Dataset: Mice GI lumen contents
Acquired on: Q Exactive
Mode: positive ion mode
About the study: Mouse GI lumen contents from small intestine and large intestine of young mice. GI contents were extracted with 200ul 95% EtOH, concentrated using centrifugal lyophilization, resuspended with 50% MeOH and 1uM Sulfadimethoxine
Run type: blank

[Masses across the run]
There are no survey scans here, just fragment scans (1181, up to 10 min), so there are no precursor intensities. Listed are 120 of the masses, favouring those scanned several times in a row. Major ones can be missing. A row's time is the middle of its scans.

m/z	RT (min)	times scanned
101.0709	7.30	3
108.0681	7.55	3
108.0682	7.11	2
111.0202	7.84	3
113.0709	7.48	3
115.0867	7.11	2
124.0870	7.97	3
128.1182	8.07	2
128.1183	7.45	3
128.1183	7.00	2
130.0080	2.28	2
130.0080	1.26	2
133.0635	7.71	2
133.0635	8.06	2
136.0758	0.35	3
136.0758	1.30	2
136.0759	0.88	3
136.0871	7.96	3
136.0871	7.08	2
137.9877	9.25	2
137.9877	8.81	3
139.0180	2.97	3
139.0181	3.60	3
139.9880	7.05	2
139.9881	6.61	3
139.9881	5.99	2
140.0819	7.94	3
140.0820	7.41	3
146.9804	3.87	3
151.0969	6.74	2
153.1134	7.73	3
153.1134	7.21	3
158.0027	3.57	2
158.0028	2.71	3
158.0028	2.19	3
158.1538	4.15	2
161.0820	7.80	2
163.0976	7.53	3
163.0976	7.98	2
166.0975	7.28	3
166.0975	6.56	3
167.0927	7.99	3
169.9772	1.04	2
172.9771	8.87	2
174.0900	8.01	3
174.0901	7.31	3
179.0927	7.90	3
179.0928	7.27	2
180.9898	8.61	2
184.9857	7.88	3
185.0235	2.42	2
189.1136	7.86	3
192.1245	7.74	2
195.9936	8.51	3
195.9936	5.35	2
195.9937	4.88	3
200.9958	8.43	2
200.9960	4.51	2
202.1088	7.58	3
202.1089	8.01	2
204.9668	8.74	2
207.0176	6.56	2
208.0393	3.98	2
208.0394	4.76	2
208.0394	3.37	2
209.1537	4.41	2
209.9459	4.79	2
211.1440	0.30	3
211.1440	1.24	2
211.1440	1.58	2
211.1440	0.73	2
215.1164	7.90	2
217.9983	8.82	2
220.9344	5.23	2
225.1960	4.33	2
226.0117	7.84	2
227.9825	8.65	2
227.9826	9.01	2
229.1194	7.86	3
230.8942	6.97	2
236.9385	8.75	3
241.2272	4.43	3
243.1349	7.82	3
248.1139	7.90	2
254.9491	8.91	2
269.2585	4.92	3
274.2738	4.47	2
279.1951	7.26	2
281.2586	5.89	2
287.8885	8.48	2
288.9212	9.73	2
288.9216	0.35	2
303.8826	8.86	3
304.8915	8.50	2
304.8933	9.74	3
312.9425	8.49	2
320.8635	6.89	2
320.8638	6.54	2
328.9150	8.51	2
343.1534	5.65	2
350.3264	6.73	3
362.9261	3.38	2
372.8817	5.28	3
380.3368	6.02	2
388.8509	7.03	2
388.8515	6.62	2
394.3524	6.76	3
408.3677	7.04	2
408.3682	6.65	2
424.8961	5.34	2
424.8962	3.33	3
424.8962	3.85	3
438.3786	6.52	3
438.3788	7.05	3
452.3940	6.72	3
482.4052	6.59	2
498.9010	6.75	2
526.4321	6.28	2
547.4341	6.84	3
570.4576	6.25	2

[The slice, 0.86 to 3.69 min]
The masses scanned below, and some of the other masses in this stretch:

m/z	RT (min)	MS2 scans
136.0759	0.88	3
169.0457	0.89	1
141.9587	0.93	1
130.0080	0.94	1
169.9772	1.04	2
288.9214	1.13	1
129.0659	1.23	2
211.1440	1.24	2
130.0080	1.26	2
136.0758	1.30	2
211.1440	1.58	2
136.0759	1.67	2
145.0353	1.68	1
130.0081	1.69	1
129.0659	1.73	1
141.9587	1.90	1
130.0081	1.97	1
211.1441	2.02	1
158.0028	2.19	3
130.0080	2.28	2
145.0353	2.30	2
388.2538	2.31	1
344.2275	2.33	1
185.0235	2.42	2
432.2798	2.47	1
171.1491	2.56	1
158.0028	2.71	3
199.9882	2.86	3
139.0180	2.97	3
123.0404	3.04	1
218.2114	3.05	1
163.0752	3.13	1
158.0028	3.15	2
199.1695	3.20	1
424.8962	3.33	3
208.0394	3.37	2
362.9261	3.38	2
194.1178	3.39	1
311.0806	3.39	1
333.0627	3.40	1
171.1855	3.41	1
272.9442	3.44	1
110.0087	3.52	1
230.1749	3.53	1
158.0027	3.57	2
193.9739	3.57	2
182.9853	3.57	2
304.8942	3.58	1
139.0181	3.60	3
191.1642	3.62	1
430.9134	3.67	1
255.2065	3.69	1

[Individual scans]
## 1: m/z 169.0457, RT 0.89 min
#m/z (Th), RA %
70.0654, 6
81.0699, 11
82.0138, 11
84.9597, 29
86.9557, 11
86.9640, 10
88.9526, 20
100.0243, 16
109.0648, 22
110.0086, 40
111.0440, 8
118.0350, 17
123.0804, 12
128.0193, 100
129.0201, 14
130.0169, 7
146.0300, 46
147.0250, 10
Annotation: No confident formula. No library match.

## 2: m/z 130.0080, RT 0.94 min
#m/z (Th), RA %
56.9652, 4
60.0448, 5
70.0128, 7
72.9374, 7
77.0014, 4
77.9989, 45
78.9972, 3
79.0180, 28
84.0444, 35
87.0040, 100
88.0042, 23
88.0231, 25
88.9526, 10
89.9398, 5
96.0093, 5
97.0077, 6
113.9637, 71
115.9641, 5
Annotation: No confident formula. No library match.

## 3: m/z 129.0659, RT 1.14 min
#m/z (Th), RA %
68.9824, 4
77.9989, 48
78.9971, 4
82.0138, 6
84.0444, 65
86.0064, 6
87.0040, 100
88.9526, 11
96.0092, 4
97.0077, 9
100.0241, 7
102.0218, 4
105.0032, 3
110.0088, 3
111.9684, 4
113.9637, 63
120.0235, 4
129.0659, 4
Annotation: Tentative composition C5H9N2O2+. This spectrum alone may not be enough to confirm it. Much of the strong signal is not assigned to this ion.

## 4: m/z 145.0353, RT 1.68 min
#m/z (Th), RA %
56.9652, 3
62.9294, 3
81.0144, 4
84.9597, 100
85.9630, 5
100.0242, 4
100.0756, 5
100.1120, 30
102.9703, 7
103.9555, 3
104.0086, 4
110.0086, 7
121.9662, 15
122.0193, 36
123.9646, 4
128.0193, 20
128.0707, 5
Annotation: No confident formula. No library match.

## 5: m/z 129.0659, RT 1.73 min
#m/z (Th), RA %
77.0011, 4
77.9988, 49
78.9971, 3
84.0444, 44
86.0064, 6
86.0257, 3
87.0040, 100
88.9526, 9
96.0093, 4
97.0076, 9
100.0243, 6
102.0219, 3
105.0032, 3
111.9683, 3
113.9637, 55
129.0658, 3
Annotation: Tentative composition C5H9N2O2+. This spectrum alone may not be enough to confirm it. Much of the strong signal is not assigned to this ion.

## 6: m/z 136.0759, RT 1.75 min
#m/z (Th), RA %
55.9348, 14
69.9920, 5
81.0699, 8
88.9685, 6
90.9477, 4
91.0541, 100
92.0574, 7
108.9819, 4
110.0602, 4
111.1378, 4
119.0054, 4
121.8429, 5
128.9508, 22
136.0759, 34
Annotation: Tentative composition C8H10NO+. This spectrum alone may not be enough to confirm it. Confidence 0.84.
Peak assignments:
- 136.0759 C8H10NO+ precursor
- 110.0602 C6H8NO+ (C2H2 lost)
- 91.0541 C7H7+ (CH3NO lost)
- 81.0699 C6H9+ (C2HNO lost)

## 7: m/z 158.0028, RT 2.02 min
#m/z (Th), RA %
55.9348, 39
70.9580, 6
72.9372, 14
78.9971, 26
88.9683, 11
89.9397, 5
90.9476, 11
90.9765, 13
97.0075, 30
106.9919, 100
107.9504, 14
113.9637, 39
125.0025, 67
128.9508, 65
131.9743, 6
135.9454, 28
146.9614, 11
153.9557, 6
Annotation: Reads as inorganic or metal-containing ion. Confidence 0.80.

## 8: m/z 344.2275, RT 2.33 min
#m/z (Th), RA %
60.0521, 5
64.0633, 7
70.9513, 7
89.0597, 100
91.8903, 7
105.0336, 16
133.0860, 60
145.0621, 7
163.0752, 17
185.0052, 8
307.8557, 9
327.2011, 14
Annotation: Likely heptaethylene glycol, OCCOCCOCCOCCOCCOCCOCCO (C14H30O8, [M+NH4]+). Confidence 0.84. Class: Organooxygen compounds.
Structure candidates for C14H30O8 [M+NH4]+, most likely first:
- heptaethylene glycol, OCCOCCOCCOCCOCCOCCOCCO: 84%
- none of these: 16%
Peak assignments:
- 327.2011 C14H31O8+ (NH3 lost)
- 163.0752 C10H11O2+
- 133.0860 C6H13O3+ (piece *CCOCCOCCO)
- 105.0336 C7H5O+
- 89.0597 C4H9O2+ (piece *CCOCCO)

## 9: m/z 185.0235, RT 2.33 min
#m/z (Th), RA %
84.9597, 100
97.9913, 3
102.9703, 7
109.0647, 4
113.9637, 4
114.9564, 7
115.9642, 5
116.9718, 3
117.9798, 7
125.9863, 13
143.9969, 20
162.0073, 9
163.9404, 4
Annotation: Reads as inorganic or metal-containing ion. Confidence 0.80.

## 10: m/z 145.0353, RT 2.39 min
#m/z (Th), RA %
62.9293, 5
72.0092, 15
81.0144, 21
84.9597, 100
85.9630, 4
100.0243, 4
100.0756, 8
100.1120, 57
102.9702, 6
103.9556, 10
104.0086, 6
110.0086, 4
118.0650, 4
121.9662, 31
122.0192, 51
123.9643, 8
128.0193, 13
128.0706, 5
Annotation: No confident formula. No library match.

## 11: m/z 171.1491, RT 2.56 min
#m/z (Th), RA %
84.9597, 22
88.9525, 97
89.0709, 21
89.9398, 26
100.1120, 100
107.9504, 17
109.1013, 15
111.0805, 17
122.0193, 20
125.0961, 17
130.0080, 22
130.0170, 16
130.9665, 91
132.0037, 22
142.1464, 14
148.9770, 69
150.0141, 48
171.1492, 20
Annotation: Ion C9H19N2O+, likely [M+H]+ of C9H18N2O; structure open. Much of the strong signal is not assigned to this ion.

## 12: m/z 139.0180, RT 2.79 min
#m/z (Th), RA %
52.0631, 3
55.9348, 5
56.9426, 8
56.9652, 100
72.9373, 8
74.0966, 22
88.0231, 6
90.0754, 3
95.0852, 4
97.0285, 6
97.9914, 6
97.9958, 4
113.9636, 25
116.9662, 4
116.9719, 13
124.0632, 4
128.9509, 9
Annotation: Reads as inorganic or metal-containing ion. Confidence 0.80.

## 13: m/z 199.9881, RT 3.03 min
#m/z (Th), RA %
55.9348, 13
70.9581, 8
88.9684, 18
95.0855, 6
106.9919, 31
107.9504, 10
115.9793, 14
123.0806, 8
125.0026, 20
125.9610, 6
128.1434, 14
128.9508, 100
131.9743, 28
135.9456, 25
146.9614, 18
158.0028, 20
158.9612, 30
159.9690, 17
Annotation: Reads as inorganic or metal-containing ion. Confidence 0.80.

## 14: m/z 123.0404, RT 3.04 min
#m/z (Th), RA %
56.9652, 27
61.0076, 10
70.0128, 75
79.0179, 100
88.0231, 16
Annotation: Reads as magnesium adduct ion (MgC4H7N2O+). Confidence 0.75.

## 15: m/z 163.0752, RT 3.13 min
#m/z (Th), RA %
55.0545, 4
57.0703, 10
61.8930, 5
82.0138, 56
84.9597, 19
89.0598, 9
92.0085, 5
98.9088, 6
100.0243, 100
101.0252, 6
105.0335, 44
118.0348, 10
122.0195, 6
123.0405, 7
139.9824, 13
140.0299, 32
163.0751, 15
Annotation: Tentative composition C10H11O2+. Much of the strong signal is not assigned to this ion.

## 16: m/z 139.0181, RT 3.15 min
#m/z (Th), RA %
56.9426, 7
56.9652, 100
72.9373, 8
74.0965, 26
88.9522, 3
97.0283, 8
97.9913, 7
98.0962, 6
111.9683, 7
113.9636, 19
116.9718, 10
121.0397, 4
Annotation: Reads as inorganic or metal-containing ion. Confidence 0.80.

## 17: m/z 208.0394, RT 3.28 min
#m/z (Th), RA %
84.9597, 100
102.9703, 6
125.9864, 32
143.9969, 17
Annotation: Reads as inorganic or metal-containing ion. Confidence 0.80.

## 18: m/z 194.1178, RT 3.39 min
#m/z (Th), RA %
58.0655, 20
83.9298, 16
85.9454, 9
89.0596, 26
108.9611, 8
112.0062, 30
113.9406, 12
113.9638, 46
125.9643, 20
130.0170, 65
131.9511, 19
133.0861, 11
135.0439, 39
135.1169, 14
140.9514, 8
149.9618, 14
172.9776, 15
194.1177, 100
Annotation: Ion formula C11H16NO2+; adduct and structure open. A better scan would help confirm this. Much of the strong signal is not assigned to this ion.

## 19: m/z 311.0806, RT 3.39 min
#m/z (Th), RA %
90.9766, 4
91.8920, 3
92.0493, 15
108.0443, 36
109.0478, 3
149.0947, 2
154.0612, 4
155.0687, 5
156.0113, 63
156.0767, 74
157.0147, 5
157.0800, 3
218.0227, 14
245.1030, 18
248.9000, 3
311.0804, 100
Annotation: C12H14N4O4S, seen as [M+H]+. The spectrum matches Sulfadimethoxine, COc1cc(NS(=O)(=O)c2ccc(N)cc2)nc(OC)n1 (MSI level 2). The isomer Sulfadoxine (COc1ncnc(NS(=O)(=O)c2ccc(N)cc2)c1OC) fits about as well.
Peak assignments:
- 311.0804 C12H15N4O4S+ precursor
- 245.1030 C12H13N4O2+ (H2O2S lost)
- 218.0227 C6H8N3O4S+ (C6H7N lost)
- 156.0767 C6H10N3O2+
- 156.0113 C6H6NO2S+
- 154.0612 C6H8N3O2+
- 108.0443 C6H6NO+
- 92.0493 C6H6N+

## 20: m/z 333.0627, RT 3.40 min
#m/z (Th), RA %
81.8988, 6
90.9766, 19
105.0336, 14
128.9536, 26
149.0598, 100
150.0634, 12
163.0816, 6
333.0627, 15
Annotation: Appears at about the same time as scan 19, and the two masses fit one molecule, C12H14N4O4S, as [M+H]+ there and [M+Na]+ here. Likely Sulfadimethoxine, COc1cc(NS(=O)(=O)c2ccc(N)cc2)nc(OC)n1 (C12H14N4O4S, [M+Na]+). Another ion of the same compound would help confirm this. Confidence 0.71.
Peak assignments:
- 333.0627 C12H14N4NaO4S+ precursor
- 163.0816 C4H11N4O3+
- 149.0598 C9H9O2+
- 105.0336 C7H5O+

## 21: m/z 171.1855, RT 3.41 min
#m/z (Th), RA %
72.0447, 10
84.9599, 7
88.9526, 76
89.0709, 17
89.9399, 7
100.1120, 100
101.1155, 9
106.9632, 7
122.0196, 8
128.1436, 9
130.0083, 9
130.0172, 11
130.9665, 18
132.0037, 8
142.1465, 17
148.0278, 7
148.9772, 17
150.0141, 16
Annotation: Ion C10H23N2+, likely [M+H]+ of C10H22N2; structure open. Much of the strong signal is not assigned to this ion.

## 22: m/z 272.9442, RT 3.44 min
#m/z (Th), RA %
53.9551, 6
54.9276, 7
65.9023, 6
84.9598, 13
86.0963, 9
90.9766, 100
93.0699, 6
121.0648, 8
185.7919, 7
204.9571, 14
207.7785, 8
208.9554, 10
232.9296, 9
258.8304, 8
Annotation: Reads as inorganic or metal-containing ion. Confidence 0.80.

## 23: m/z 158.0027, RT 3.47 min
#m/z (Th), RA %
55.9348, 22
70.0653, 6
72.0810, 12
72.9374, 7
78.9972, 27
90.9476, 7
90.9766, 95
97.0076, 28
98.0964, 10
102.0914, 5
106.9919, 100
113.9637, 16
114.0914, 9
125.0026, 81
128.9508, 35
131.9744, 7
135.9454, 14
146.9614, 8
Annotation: No confident formula. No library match.

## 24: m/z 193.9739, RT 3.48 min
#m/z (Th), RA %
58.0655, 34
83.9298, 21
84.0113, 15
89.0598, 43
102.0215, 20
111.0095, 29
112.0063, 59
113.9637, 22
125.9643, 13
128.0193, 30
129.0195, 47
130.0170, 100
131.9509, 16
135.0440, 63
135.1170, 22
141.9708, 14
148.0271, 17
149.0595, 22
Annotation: No confident formula. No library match.

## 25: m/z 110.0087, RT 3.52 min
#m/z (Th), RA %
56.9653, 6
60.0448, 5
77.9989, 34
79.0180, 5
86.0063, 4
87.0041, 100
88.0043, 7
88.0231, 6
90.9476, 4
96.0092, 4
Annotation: Reads as magnesium adduct ion (MgC3H4NO2+). Confidence 0.94.

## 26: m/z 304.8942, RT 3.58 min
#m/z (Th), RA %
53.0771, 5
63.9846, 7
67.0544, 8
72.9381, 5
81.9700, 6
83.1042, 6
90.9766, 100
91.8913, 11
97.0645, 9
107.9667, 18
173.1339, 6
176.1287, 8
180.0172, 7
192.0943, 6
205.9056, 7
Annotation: Reads as inorganic or metal-containing ion. A better scan would help confirm this. Confidence 0.78.

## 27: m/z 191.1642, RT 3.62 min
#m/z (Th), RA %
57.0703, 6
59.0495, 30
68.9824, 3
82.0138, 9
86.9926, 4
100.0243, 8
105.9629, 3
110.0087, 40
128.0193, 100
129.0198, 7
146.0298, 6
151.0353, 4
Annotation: Ion C10H23O3+, likely [M+H]+ of C10H22O3; structure open. Much of the strong signal is not assigned to this ion.

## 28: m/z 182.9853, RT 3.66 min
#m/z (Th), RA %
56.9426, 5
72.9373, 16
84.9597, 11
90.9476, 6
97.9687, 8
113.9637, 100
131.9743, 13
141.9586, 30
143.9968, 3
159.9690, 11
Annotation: Reads as inorganic or metal-containing ion. Confidence 0.80.

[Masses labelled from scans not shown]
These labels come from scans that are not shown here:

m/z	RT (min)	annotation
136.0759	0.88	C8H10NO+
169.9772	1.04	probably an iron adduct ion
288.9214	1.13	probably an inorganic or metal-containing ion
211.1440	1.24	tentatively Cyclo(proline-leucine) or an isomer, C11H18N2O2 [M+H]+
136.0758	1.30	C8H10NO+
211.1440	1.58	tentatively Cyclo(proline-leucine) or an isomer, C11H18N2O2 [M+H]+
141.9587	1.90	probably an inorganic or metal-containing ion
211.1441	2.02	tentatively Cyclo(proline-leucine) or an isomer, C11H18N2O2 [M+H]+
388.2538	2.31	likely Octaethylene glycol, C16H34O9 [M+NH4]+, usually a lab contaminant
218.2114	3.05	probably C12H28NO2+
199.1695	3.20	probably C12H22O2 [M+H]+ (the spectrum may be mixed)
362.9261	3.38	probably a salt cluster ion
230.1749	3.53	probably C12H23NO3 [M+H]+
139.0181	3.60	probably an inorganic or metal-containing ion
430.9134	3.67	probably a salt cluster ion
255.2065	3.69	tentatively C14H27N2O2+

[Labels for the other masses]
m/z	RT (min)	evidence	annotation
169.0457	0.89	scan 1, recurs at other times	unassigned (perhaps background, or a peak's tail)
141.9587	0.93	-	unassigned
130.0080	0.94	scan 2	unassigned
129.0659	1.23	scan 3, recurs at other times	tentatively C5H9N2O2+ (the spectrum may be mixed) (perhaps background, or a peak's tail)
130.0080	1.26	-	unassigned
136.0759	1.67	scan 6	tentatively C8H10NO+
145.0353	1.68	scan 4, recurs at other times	unassigned (perhaps background, or a peak's tail)
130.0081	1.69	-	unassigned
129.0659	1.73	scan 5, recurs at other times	tentatively C5H9N2O2+ (the spectrum may be mixed) (perhaps background, or a peak's tail)
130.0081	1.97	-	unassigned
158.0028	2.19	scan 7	probably an inorganic or metal-containing ion
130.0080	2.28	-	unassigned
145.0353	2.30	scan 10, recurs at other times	unassigned (perhaps background, or a peak's tail)
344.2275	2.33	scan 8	likely heptaethylene glycol, C14H30O8 [M+NH4]+, usually a lab contaminant
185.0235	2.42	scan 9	probably an inorganic or metal-containing ion
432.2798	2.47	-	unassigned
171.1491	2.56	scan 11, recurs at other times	probably C9H18N2O [M+H]+ (the spectrum may be mixed) (perhaps background, or a peak's tail)
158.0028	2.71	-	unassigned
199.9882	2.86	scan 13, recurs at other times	probably an inorganic or metal-containing ion (perhaps background, or a peak's tail)
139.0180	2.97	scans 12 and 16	probably an inorganic or metal-containing ion
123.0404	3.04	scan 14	probably a magnesium adduct ion
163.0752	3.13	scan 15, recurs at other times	tentatively C10H11O2+ (the spectrum may be mixed) (perhaps background, or a peak's tail)
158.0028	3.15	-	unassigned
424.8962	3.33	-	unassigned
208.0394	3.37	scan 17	probably an inorganic or metal-containing ion
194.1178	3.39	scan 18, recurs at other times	probably C11H16NO2+ (the spectrum may be mixed) (perhaps background, or a peak's tail)
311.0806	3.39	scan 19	putatively Sulfadimethoxine or an isomer, C12H14N4O4S [M+H]+, often an added standard
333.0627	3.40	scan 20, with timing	probably [M+Na]+ of the molecule that gives 311.0806 (putatively Sulfadimethoxine or an isomer), often an added standard
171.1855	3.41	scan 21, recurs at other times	probably C10H22N2 [M+H]+ (the spectrum may be mixed) (perhaps background, or a peak's tail)
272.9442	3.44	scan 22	probably an inorganic or metal-containing ion
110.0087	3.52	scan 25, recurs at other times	probably a magnesium adduct ion (perhaps background, or a peak's tail)
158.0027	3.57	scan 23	unassigned
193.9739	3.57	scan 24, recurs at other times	unassigned (perhaps background, or a peak's tail)
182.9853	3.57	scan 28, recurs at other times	probably an inorganic or metal-containing ion (perhaps background, or a peak's tail)
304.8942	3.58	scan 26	probably an inorganic or metal-containing ion
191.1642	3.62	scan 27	probably C10H22O3 [M+H]+ (the spectrum may be mixed)

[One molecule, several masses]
- At 3.39 min, 2 masses probably come from one molecule, putatively Sulfadimethoxine or an isomer (C12H14N4O4S), often an added standard: 311.0806 [M+H]+ and 333.0627 [M+Na]+.